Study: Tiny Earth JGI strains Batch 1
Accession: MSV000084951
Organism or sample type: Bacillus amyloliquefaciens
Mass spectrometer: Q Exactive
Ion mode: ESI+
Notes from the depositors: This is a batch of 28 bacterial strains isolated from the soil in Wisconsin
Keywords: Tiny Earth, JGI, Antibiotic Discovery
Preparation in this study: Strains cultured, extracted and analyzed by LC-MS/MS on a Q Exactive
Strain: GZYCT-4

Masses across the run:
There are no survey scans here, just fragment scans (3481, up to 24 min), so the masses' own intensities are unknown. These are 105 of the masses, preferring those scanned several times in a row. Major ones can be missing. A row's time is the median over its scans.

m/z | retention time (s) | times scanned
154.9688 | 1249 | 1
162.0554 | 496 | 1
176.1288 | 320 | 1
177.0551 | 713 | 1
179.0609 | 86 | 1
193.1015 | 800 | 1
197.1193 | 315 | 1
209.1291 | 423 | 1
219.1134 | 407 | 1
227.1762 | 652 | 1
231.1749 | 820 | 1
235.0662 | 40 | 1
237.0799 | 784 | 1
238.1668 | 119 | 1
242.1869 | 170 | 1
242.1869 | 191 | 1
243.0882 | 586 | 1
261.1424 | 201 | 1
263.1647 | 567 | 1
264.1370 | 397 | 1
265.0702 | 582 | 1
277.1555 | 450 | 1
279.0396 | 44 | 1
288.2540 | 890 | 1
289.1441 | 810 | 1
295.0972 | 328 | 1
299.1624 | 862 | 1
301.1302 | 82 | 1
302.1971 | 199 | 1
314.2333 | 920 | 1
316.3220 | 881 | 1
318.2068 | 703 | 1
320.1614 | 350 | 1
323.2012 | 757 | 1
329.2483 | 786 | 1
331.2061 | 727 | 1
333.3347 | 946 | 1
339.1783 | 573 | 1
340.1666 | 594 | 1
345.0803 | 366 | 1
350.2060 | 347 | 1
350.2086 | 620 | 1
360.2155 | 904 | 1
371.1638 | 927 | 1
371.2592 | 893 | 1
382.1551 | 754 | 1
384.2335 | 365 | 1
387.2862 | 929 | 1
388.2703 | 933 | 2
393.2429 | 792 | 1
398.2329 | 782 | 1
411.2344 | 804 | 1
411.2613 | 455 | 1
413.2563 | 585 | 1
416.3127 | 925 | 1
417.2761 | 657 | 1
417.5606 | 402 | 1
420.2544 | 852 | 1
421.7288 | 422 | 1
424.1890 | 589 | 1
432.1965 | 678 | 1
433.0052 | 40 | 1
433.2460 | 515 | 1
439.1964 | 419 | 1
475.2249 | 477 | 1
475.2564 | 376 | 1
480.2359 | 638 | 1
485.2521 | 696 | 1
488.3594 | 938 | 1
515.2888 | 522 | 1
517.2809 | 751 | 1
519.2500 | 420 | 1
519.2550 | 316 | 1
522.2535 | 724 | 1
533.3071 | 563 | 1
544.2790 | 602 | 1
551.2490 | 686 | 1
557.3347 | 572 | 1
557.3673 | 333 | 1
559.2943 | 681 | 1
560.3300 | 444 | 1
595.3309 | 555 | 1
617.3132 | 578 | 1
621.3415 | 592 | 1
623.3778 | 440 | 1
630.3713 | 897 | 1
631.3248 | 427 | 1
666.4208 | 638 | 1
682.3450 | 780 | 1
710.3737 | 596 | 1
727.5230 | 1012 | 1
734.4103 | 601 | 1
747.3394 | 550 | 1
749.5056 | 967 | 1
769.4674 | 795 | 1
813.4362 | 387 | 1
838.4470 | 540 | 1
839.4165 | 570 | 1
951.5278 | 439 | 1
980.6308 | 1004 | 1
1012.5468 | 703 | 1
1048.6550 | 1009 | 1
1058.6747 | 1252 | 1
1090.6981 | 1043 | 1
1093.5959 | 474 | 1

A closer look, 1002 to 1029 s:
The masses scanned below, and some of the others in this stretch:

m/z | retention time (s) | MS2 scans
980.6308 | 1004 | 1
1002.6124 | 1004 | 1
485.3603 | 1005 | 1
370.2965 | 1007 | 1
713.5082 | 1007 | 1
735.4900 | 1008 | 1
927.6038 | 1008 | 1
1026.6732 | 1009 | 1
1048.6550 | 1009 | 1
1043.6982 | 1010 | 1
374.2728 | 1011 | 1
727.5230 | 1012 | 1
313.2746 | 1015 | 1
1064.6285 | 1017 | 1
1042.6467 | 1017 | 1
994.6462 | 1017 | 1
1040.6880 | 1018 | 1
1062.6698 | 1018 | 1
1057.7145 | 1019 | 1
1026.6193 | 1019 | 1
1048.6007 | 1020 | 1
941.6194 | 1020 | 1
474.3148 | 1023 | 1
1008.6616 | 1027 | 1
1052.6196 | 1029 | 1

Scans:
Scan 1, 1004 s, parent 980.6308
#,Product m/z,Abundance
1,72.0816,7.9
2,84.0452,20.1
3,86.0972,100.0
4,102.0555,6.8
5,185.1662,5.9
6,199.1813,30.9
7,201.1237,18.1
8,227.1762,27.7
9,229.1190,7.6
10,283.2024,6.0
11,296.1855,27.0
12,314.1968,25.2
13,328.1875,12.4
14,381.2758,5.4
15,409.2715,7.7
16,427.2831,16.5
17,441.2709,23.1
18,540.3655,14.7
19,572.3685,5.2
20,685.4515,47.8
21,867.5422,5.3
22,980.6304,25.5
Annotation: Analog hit: Surfactin A | CC(C)CCCCCCCC1CC(=O)NC(CCC(=O)O)C(=O)NC(CC(C)C)C(=O)NC(CC(C)C)C(=O)NC(C(C)C)C(=O)NC(CC(=O)O)C(=O)NC(CC(C)C)C(=O)NC(CC(C)C)C(=O)O1 | [M+H]+ | delta -28.0313 | -C2H4. Ion C49H86N7O13+, neutral C49H85N7O13. Treat the relationship as a lead only.
Annotated peaks: 980.6304 = precursor | 540.3655 = C28H50N3O7+ | 441.2709 = C20H41O10+ | 328.1875 = C15H26N3O5+ | 296.1855 = C14H24N4O3+• | 283.2024 = C15H27N2O3+ | 229.1190 = C10H17N2O4+ | 227.1762 = C12H23N2O2+ | 201.1237 = C9H17N2O3+ | 199.1813 = C11H23N2O+ | 185.1662 = C10H21N2O+ | 102.0555 = C4H8NO2+ | 86.0972 = C5H12N+ | 84.0452 = C4H6NO+

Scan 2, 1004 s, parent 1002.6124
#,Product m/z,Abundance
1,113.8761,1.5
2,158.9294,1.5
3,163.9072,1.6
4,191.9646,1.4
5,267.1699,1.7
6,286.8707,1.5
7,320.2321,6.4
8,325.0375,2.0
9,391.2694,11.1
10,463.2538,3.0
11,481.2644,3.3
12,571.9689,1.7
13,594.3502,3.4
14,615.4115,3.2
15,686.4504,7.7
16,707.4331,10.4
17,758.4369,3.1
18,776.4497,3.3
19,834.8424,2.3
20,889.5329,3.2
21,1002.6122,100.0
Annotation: Elutes with scan 1, and together they fit one molecule, C49H85N7O13, as [M+H]+ there and [M+Na]+ here. [M+Na]+ of C49H85N7O13; a weak lead is CC(C)CCCCCCC1CC(=O)NC(CCC(=O)O)C(=O)NC(CC(C)C)C(=O)NC(CC(C)C)C(=O)NC(C(C)C)C(=O)NC(CC(=O)O)C(=O)NC(CC(C)C)C(=O)NC(C(C)C)C(=O)O1 or something close to it. (p = 0.53). Likely class: Peptidomimetics.
Annotated peaks: 1002.6122 = precursor | 758.4369 = C39H60N5O10+ | 320.2321 = C16H31N3NaO2+

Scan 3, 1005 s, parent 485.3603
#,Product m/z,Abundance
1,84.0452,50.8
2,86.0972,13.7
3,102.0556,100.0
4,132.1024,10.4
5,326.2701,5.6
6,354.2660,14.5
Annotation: Likely formula C26H48N2O6 ([M+H]+, ion C26H49N2O6+). (p = 0.99). Likely class: Carboxylic acids and derivatives.
Annotated peaks: 354.2660 = C20H36NO4+ (loss of C6H13NO2) | 326.2701 = C19H36NO3+ (loss of C7H13NO3) | 132.1024 = C6H14NO2+ | 102.0556 = C4H8NO2+ | 86.0972 = C5H12N+ | 84.0452 = C4H6NO+

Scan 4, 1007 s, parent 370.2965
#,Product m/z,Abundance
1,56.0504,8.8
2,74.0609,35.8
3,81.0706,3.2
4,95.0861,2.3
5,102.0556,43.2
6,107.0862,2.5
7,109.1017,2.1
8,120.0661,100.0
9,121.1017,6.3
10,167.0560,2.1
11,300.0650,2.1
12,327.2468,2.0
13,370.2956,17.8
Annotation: Lipid FA 17:1 amide of threonine (C21H39NO4, [M+H]+), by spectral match. (N-acyl amide).
Annotated peaks: 370.2956 = precursor | 121.1017 = C9H13+ | 120.0661 = C4H10NO3+ | 109.1017 = C8H13+ | 107.0862 = C8H11+ | 102.0556 = C4H8NO2+ | 95.0861 = C7H11+ | 81.0706 = C6H9+ | 74.0609 = C3H8NO+ | 56.0504 = C3H6N+

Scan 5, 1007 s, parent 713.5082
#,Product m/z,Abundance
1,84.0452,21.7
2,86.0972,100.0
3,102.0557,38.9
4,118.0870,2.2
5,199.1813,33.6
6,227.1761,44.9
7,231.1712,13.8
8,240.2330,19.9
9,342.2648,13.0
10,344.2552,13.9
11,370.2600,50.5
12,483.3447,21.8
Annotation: Likely formula C37H68N4O9 ([M+H]+, ion C37H69N4O9+). (p = 0.99). Likely class: Carboxylic acids and derivatives.
Possible structures for C37H68N4O9 [M+H]+ (probability): Gageotetrin C, CCC(C)CC(C)CCCCC(O)CC(=O)NC(CCC(=O)O)C(=O)NC(CC(C)C)C(=O)NC(CC(C)C)C(=O)NC(CC(C)C)C(=O)O, p=6% | CCC(C)CC(C)CCCCCC(O)CC(=O)NC(CCC(=O)O)C(=O)NC(CC(C)C)C(=O)NC(CC(C)C)C(=O)NC(C(=O)O)C(C)C (in silico), p=4% | CCC(C)CCCCCCCCC(O)CC(=O)NC(CCC(=O)O)C(=O)NC(CC(C)C)C(=O)NC(CC(C)C)C(=O)NC(C(=O)O)C(C)C (in silico), p=3% | none of these, p=87%
Annotated peaks: 483.3447 = C26H47N2O6+ | 370.2600 = C20H36NO5+ | 344.2552 = C17H34N3O4+ | 342.2648 = C19H36NO4+ | 240.2330 = C15H30NO+ | 231.1712 = C11H23N2O3+ | 227.1761 = C12H23N2O2+ | 199.1813 = C11H23N2O+ | 102.0557 = C4H8NO2+ | 86.0972 = C5H12N+ | 84.0452 = C4H6NO+

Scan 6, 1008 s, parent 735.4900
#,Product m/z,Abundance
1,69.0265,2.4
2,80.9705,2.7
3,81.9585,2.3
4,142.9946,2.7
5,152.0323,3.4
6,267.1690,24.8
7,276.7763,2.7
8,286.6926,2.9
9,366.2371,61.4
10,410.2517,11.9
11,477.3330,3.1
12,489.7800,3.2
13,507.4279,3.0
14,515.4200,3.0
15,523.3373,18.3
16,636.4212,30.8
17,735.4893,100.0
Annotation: Comes out with scan 5, and together they fit one molecule, C37H68N4O9, as [M+H]+ there and [M+Na]+ here. That would make the ion C37H68N4NaO9+.
Annotated peaks: 735.4893 = precursor | 636.4212 = C32H59N3NaO8+ (loss of C5H9NO) | 366.2371 = C17H33N3NaO4+ | 267.1690 = C12H24N2NaO3+ | 152.0323 = C5H7NNaO3+

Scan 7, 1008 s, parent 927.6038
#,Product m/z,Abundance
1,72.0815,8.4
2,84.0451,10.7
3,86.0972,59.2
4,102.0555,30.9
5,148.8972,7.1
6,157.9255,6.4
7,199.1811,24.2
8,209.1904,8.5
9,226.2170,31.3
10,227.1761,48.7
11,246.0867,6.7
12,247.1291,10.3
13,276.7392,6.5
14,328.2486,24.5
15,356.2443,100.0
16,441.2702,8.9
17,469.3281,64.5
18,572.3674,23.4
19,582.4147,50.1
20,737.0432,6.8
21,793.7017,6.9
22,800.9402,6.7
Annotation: Likely formula C46H82N6O13 ([M+H]+, ion C46H83N6O13+). (p = 0.82).
Annotated peaks: 469.3281 = C25H45N2O6+ | 441.2702 = C20H41O10+ | 356.2443 = C19H34NO5+ | 328.2486 = C18H34NO4+ | 247.1291 = C10H19N2O5+ | 227.1761 = C12H23N2O2+ | 226.2170 = C14H28NO+ | 209.1904 = C14H25O+ | 199.1811 = C11H23N2O+ | 102.0555 = C4H8NO2+ | 86.0972 = C5H12N+ | 84.0451 = C4H6NO+ | 72.0815 = C4H10N+

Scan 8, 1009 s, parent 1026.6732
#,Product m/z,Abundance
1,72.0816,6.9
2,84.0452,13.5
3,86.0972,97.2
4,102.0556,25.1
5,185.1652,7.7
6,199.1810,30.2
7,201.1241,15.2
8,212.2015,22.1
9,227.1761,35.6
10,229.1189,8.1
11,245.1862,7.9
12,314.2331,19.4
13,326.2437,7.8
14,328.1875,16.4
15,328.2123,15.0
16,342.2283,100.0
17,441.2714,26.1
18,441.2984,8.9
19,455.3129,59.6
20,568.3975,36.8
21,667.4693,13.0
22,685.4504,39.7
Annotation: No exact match. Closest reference: Surfactin A, CC(C)CCCCCCCC1CC(=O)NC(CCC(=O)O)C(=O)NC(CC(C)C)C(=O)NC(CC(C)C)C(=O)NC(C(C)C)C(=O)NC(CC(=O)O)C(=O)NC(CC(C)C)C(=O)NC(CC(C)C)C(=O)O1 ([M+H]+ 1008.6591), shifted by +18.0106 (+H2O). That gives C51H92N7O14+. The scaffold is a hypothesis.
Annotated peaks: 455.3129 = C24H43N2O6+ | 342.2283 = C18H32NO5+ | 328.1875 = C15H26N3O5+ | 314.2331 = C17H32NO4+ | 245.1862 = C12H25N2O3+ | 229.1189 = C10H17N2O4+ | 227.1761 = C12H23N2O2+ | 212.2015 = C13H26NO+ | 201.1241 = C9H17N2O3+ | 199.1810 = C11H23N2O+ | 185.1652 = C10H21N2O+ | 102.0556 = C4H8NO2+ | 86.0972 = C5H12N+ | 84.0452 = C4H6NO+

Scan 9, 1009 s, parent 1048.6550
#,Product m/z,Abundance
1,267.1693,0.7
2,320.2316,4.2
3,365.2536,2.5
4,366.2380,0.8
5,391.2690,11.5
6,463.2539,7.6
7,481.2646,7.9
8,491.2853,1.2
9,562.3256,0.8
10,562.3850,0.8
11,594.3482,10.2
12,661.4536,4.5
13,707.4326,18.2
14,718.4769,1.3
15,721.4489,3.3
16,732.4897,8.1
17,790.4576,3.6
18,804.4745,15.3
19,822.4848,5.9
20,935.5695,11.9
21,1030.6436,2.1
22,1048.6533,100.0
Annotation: [M+Na]+ of C51H91N7O14; a weak lead is CC(C)CCCCCCCC(O)CC(=O)NC(CCC(=O)O)C(=O)NC(CC(C)C)C(=O)NC(CC(C)C)C(=O)NC(C(=O)NC(CC(=O)O)C(=O)NC(CC(C)C)C(=O)NC(CC(C)C)C(=O)O)C(C)C or something close to it. (p = 0.54).
Annotated peaks: 1048.6533 = precursor | 1030.6436 = C51H89N7NaO13+ (loss of H2O) | 935.5695 = C45H80N6NaO13+ (loss of C6H11NO) | 365.2536 = C17H34N4NaO3+ | 320.2316 = C16H31N3NaO2+

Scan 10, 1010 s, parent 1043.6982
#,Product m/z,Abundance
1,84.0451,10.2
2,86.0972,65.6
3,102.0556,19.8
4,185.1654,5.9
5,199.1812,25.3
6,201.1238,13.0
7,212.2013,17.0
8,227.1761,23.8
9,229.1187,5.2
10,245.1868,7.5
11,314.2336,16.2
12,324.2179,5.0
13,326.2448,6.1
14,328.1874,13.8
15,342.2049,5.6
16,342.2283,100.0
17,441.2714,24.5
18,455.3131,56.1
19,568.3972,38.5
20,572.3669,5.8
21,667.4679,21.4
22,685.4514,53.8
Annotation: Comes out with scan 9, and together they fit one molecule, C51H91N7O14, as [M+Na]+ there and [M+NH4]+ here. So this ion is probably C51H95N8O14+.
Possible structures for C51H91N7O14 [M+NH4]+ (probability): CC(C)CCCCCCCC(O)CC(=O)NC(CCC(=O)O)C(=O)NC(CC(C)C)C(=O)NC(CC(C)C)C(=O)NC(C(=O)NC(CC(=O)O)C(=O)NC(CC(C)C)C(=O)NC(CC(C)C)C(=O)O)C(C)C, p=48% | none of these, p=52%
Annotated peaks: 455.3131 = C24H43N2O6+ | 342.2283 = C18H32NO5+ | 342.2049 = C17H24N7O+ | 328.1874 = C15H26N3O5+ | 326.2448 = C17H32N3O3+ | 324.2179 = C18H30NO4+ | 314.2336 = C17H32NO4+ | 245.1868 = C12H25N2O3+ | 229.1187 = C10H17N2O4+ | 227.1761 = C12H23N2O2+ | 212.2013 = C13H26NO+ | 201.1238 = C9H17N2O3+ | 199.1812 = C11H23N2O+ | 185.1654 = C10H21N2O+ | 102.0556 = C4H8NO2+ | 86.0972 = C5H12N+ | 84.0451 = C4H6NO+

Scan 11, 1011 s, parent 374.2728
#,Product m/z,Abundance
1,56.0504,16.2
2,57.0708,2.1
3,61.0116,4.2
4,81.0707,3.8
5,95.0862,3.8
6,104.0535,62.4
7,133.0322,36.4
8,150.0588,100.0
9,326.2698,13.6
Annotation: Likely formula C20H39NO3S ([M+H]+, ion C20H40NO3S+). (p = 0.97). Likely class: Carboxylic acids and derivatives.
Annotated peaks: 326.2698 = C19H36NO3+ (loss of CH4S) | 150.0588 = C5H12NO2S+ | 133.0322 = C5H9O2S+ | 104.0535 = C4H10NS+ | 61.0116 = C2H5S+ | 56.0504 = C3H6N+

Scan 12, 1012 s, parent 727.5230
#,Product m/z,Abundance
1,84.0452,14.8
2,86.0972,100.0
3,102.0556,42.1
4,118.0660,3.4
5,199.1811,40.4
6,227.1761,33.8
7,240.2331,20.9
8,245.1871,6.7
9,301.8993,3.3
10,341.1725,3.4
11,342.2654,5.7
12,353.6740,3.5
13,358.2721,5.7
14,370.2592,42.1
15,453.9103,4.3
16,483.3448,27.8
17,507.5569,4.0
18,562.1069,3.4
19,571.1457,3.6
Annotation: [M+H]+ of C38H70N4O9; a weak lead is Gageopeptide D, CCC(C)CC(C)CCCCCC(O)CC(=O)NC(CC(C)C)C(=O)NC(CCC(=O)O)C(=O)NC(CC(C)C)C(=O)NC(CC(C)C)C(=O)O or something close to it. (p = 0.52). Likely class: Carboxylic acids and derivatives.
Annotated peaks: 483.3448 = C26H47N2O6+ | 358.2721 = C18H36N3O4+ | 342.2654 = C19H36NO4+ | 245.1871 = C12H25N2O3+ | 240.2331 = C15H30NO+ | 227.1761 = C12H23N2O2+ | 199.1811 = C11H23N2O+ | 102.0556 = C4H8NO2+ | 86.0972 = C5H12N+ | 84.0452 = C4H6NO+

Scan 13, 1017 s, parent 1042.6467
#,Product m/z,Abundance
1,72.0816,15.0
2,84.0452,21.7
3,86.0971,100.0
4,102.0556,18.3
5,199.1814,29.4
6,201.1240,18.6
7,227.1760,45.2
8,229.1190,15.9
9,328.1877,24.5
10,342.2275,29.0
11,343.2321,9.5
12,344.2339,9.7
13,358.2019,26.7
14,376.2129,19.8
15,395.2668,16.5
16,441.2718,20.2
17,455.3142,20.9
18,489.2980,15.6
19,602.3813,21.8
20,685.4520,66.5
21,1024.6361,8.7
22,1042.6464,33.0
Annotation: Fragments with one fitting formula: 102.0556 C4H8NO2+, 86.0971 C5H12N+, 84.0452 C4H6NO+.

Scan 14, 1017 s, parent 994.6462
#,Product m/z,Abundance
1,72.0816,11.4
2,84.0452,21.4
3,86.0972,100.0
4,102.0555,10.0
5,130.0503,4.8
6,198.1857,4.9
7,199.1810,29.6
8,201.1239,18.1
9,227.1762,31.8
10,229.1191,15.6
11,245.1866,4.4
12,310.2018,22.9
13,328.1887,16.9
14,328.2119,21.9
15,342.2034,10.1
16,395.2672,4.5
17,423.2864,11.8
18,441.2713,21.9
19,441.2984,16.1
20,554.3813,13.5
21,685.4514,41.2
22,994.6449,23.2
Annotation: Likely formula C50H87N7O13 ([M+H]+, ion C50H88N7O13+). (p = 0.93). Likely class: Peptidomimetics.
Possible structures for C50H87N7O13 [M+H]+ (probability): CCCCCCCCCC1CC(=O)NC(CCC(=O)O)C(=O)NC(CC(C)C)C(=O)NC(CC(C)C)C(=O)NC(C(C)C)C(=O)NC(CC(=O)O)C(=O)NC(CC(C)C)C(=O)NC(CC(C)C)C(=O)O1, p=23% | Lipopeptide NO, CC(C)CCCCCCC1CC(=O)NC(CCC(=O)O)C(=O)NC(CC(C)C)C(=O)NC(CC(C)C)C(=O)NC(C(C)C)C(=O)NC(CC(=O)O)C(=O)NC(CC(C)C)C(=O)NC(CC(C)C)C(=O)O1, p=20% | none of these, p=57%
Annotated peaks: 994.6449 = precursor | 554.3813 = C29H52N3O7+ | 423.2864 = C23H39N2O5+ | 395.2672 = C20H35N4O4+ | 342.2034 = C16H28N3O5+ | 328.2119 = C15H28N4O4+• | 310.2018 = C17H28NO4+ | 245.1866 = C12H25N2O3+ | 229.1191 = C10H17N2O4+ | 227.1762 = C12H23N2O2+ | 201.1239 = C9H17N2O3+ | 199.1810 = C11H23N2O+ | 198.1857 = C12H24NO+ | 130.0503 = C5H8NO3+ | 102.0555 = C4H8NO2+ | 86.0972 = C5H12N+ | 84.0452 = C4H6NO+ | 72.0816 = C4H10N+

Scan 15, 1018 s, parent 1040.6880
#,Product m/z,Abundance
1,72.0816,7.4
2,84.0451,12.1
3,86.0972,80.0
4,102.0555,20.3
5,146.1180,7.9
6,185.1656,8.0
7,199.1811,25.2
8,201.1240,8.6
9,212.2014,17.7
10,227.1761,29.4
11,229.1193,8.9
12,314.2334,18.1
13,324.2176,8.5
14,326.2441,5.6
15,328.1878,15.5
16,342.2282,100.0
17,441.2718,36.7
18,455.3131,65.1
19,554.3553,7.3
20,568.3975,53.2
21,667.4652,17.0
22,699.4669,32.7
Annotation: [M+H]+ of C52H93N7O14; a weak lead is Gageostatin A, CCC(C)CCCCCCCC(O)CC(=O)NC(CCC(=O)O)C(=O)NC(CC(C)C)C(=O)NC(CC(C)C)C(=O)NC(C(=O)NC(CC(=O)O)C(=O)NC(CC(C)C)C(=O)NC(CC(C)C)C(=O)O)C(C)C or something close to it. (p = 0.52).
Annotated peaks: 455.3131 = C24H43N2O6+ | 342.2282 = C18H32NO5+ | 328.1878 = C15H26N3O5+ | 324.2176 = C18H30NO4+ | 314.2334 = C17H32NO4+ | 229.1193 = C10H17N2O4+ | 227.1761 = C12H23N2O2+ | 212.2014 = C13H26NO+ | 201.1240 = C9H17N2O3+ | 199.1811 = C11H23N2O+ | 185.1656 = C10H21N2O+ | 146.1180 = C7H16NO2+ | 102.0555 = C4H8NO2+ | 86.0972 = C5H12N+ | 84.0451 = C4H6NO+ | 72.0816 = C4H10N+

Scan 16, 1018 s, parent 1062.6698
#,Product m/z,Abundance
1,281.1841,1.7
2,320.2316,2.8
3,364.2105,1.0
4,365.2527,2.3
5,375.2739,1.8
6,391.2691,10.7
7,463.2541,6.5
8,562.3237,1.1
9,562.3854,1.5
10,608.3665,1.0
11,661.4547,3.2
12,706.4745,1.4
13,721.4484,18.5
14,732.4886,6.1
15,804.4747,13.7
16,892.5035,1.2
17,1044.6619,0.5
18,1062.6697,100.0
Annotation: Comes out with scan 15, and the two masses fit one molecule, C52H93N7O14, as [M+H]+ there and [M+Na]+ here. [M+Na]+ of C52H93N7O14; a weak lead is Gageostatin A, CCC(C)CCCCCCCC(O)CC(=O)NC(CCC(=O)O)C(=O)NC(CC(C)C)C(=O)NC(CC(C)C)C(=O)NC(C(=O)NC(CC(=O)O)C(=O)NC(CC(C)C)C(=O)NC(CC(C)C)C(=O)O)C(C)C or something close to it. (p = 0.52).
Annotated peaks: 1062.6697 = precursor | 892.5035 = C41H71N7NaO13+ (loss of C11H22O) | 320.2316 = C16H31N3NaO2+ | 281.1841 = C13H26N2NaO3+

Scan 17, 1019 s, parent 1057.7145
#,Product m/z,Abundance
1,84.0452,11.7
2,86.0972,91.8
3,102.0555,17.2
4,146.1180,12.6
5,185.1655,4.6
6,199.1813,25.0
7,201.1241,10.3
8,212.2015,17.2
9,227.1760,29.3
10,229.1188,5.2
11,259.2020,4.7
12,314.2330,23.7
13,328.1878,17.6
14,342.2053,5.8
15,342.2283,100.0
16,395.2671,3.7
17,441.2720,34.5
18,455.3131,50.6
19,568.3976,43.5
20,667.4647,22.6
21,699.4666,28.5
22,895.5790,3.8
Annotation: Elutes with scan 15, and together they fit one molecule, C52H93N7O14, as [M+H]+ there and [M+NH4]+ here. Going by this scan only: [M+NH4]+ of C52H93N7O14; a weak lead is CC(C)CCCCCCCCC(O)CC(=O)NC(CCC(=O)O)C(=O)NC(CC(C)C)C(=O)NC(CC(C)C)C(=O)NC(C(=O)NC(CC(=O)O)C(=O)NC(CC(C)C)C(=O)NC(CC(C)C)C(=O)O)C(C)C or something close to it. (p = 0.52).
Annotated peaks: 455.3131 = C24H43N2O6+ | 342.2283 = C18H32NO5+ | 342.2053 = C17H24N7O+ | 328.1878 = C15H26N3O5+ | 314.2330 = C17H32NO4+ | 259.2020 = C13H27N2O3+ | 229.1188 = C10H17N2O4+ | 227.1760 = C12H23N2O2+ | 212.2015 = C13H26NO+ | 201.1241 = C9H17N2O3+ | 199.1813 = C11H23N2O+ | 185.1655 = C10H21N2O+ | 146.1180 = C7H16NO2+ | 102.0555 = C4H8NO2+ | 86.0972 = C5H12N+ | 84.0452 = C4H6NO+

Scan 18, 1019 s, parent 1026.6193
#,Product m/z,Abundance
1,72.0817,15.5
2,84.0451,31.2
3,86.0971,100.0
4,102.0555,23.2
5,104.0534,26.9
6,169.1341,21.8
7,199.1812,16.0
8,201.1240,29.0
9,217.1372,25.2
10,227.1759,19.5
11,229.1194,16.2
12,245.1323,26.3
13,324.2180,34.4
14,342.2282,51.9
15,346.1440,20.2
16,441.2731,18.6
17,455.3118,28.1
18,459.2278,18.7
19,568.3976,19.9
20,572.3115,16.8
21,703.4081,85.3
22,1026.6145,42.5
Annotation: Likely formula C50H87N7O13S ([M+H]+, ion C50H88N7O13S+). (p = 0.81).
Annotated peaks: 1026.6145 = precursor | 441.2731 = C21H37N4O6+ | 346.1440 = C14H24N3O5S+ | 342.2282 = C18H32NO5+ | 245.1323 = C11H21N2O2S+ | 229.1194 = C10H17N2O4+ | 227.1759 = C12H23N2O2+ | 217.1372 = C10H21N2OS+ | 201.1240 = C9H17N2O3+ | 199.1812 = C11H23N2O+ | 169.1341 = C9H17N2O+ | 104.0534 = C4H10NS+ | 102.0555 = C4H8NO2+ | 86.0971 = C5H12N+ | 84.0451 = C4H6NO+ | 72.0817 = C4H10N+

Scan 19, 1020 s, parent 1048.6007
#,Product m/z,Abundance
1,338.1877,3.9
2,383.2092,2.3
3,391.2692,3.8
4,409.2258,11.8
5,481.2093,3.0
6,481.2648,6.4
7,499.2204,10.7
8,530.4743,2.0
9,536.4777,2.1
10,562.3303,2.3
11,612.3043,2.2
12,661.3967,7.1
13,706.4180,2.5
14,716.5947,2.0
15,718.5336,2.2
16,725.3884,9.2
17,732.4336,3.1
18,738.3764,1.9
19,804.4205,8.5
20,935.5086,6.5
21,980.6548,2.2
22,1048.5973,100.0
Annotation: Comes out with scan 18, and together they fit one molecule, C50H87N7O13S, as [M+H]+ there and [M+Na]+ here. The ion is then C50H87N7NaO13S+.

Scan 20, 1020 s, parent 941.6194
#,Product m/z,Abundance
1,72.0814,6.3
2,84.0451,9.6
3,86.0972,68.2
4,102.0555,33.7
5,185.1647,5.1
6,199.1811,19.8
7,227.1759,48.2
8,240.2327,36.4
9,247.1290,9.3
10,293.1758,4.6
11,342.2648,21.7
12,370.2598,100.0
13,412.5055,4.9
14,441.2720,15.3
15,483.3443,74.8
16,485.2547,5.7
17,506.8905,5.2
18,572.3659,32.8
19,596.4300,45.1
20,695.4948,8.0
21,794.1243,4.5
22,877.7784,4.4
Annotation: Likely formula C47H84N6O13 ([M+H]+, ion C47H85N6O13+). (p = 0.90).
Annotated peaks: 596.4300 = C32H58N3O7+ | 485.2547 = C28H37O7+ | 483.3443 = C26H47N2O6+ | 370.2598 = C20H36NO5+ | 342.2648 = C19H36NO4+ | 293.1758 = C17H25O4+ | 247.1290 = C10H19N2O5+ | 240.2327 = C15H30NO+ | 227.1759 = C12H23N2O2+ | 199.1811 = C11H23N2O+ | 185.1647 = C10H21N2O+ | 102.0555 = C4H8NO2+ | 86.0972 = C5H12N+ | 84.0451 = C4H6NO+ | 72.0814 = C4H10N+

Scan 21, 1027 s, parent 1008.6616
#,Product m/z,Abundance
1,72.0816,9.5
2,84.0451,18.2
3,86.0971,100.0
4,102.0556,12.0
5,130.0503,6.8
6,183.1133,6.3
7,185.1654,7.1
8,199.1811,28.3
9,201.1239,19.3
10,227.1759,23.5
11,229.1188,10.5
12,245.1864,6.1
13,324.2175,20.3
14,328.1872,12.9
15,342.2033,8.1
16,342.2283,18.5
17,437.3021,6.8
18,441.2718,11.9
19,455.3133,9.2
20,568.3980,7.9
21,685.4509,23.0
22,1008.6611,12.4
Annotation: Likely formula C51H89N7O13 ([M+H]+, ion C51H90N7O13+). (p = 0.99). Likely class: Peptidomimetics.
Annotated peaks: 1008.6611 = precursor | 437.3021 = C24H41N2O5+ | 342.2283 = C18H32NO5+ | 342.2033 = C16H28N3O5+ | 328.1872 = C15H26N3O5+ | 324.2175 = C18H30NO4+ | 245.1864 = C12H25N2O3+ | 229.1188 = C10H17N2O4+ | 227.1759 = C12H23N2O2+ | 201.1239 = C9H17N2O3+ | 199.1811 = C11H23N2O+ | 185.1654 = C10H21N2O+ | 183.1133 = C9H15N2O2+ | 130.0503 = C5H8NO3+ | 102.0556 = C4H8NO2+ | 86.0971 = C5H12N+ | 84.0451 = C4H6NO+ | 72.0816 = C4H10N+

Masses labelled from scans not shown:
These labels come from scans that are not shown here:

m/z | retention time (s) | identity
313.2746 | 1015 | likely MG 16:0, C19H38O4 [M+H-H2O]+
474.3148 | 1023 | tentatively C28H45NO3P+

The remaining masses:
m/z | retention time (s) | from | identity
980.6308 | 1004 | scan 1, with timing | probably [M+H]+ of the molecule that gives 1002.6124 (C49H85N7O13)
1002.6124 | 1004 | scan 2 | tentatively CC(C)CCCCCCC1CC(=O)NC(CCC(=O)O)C(=O)NC(CC(C)C)C(=O)NC(CC(C)C)C(=O)NC(C(C)C)C(=O)NC(CC(=O)O)C(=O)NC(CC(C)C)C(=O)NC(C(C)C)C(=O)O1 or an isomer, C49H85N7O13 [M+Na]+
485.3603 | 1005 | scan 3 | probably C26H48N2O6 [M+H]+
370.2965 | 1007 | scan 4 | putatively FA 17:1 amide of threonine, C21H39NO4 [M+H]+
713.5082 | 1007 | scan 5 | probably C37H68N4O9 [M+H]+
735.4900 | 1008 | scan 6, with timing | probably [M+Na]+ of the molecule that gives 713.5082 (C37H68N4O9)
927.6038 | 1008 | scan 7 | probably C46H82N6O13 [M+H]+
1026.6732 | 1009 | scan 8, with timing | probably [M+H]+ of the molecule that gives 1048.6550 (C51H91N7O14)
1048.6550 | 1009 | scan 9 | tentatively CC(C)CCCCCCCC(O)CC(=O)NC(CCC(=O)O)C(=O)NC(CC(C)C)C(=O)NC(CC(C)C)C(=O)NC(C(=O)NC(CC(=O)O)C(=O)NC(CC(C)C)C(=O)NC(CC(C)C)C(=O)O)C(C)C or an isomer, C51H91N7O14 [M+Na]+
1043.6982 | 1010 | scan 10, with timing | probably [M+NH4]+ of the molecule that gives 1048.6550 (C51H91N7O14)
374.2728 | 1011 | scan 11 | probably C20H39NO3S [M+H]+
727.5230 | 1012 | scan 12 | tentatively Gageopeptide D or an isomer, C38H70N4O9 [M+H]+
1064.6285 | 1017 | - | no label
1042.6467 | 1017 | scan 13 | no label
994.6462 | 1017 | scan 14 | probably C50H87N7O13 [M+H]+
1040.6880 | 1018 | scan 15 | tentatively Gageostatin A or an isomer, C52H93N7O14 [M+H]+
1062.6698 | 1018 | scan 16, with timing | probably [M+Na]+ of the molecule that gives 1040.6880 (tentatively Gageostatin A or an isomer)
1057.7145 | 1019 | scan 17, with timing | tentatively CC(C)CCCCCCCCC(O)CC(=O)NC(CCC(=O)O)C(=O)NC(CC(C)C)C(=O)NC(CC(C)C)C(=O)NC(C(=O)NC(CC(=O)O)C(=O)NC(CC(C)C)C(=O)NC(CC(C)C)C(=O)O)C(C)C or an isomer, C52H93N7O14 [M+NH4]+, though it may just be [M+NH4]+ of the molecule that gives 1040.6880 (tentatively Gageostatin A or an isomer)
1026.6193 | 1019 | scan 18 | probably C50H87N7O13S [M+H]+
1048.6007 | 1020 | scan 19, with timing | probably [M+Na]+ of the molecule that gives 1026.6193 (C50H87N7O13S)
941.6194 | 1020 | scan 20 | probably C47H84N6O13 [M+H]+
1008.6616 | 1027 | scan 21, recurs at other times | probably C51H89N7O13 [M+H]+ (perhaps background, or a peak's tail)
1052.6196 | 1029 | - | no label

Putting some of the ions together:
- At 1004 s, 2 masses probably come from one molecule, tentatively CC(C)CCCCCCC1CC(=O)NC(CCC(=O)O)C(=O)NC(CC(C)C)C(=O)NC(CC(C)C)C(=O)NC(C(C)C)C(=O)NC(CC(=O)O)C(=O)NC(CC(C)C)C(=O)NC(C(C)C)C(=O)O1 or an isomer (C49H85N7O13): 1002.6124 [M+Na]+ and 980.6308 [M+H]+.
- At 1007 s, 2 masses probably come from one molecule, C37H68N4O9: 713.5082 [M+H]+ and 735.4900 [M+Na]+.
- At 1009 s, 3 masses probably come from one molecule, tentatively CC(C)CCCCCCCC(O)CC(=O)NC(CCC(=O)O)C(=O)NC(CC(C)C)C(=O)NC(CC(C)C)C(=O)NC(C(=O)NC(CC(=O)O)C(=O)NC(CC(C)C)C(=O)NC(CC(C)C)C(=O)O)C(C)C or an isomer (C51H91N7O14): 1048.6550 [M+Na]+, 1026.6732 [M+H]+ and 1043.6982 [M+NH4]+.
- At 1018 s, 2 masses probably come from one molecule, tentatively Gageostatin A or an isomer (C52H93N7O14): 1040.6880 [M+H]+ and 1062.6698 [M+Na]+.
- At 1019 s, 2 masses probably come from one molecule, C50H87N7O13S: 1026.6193 [M+H]+ and 1048.6007 [M+Na]+.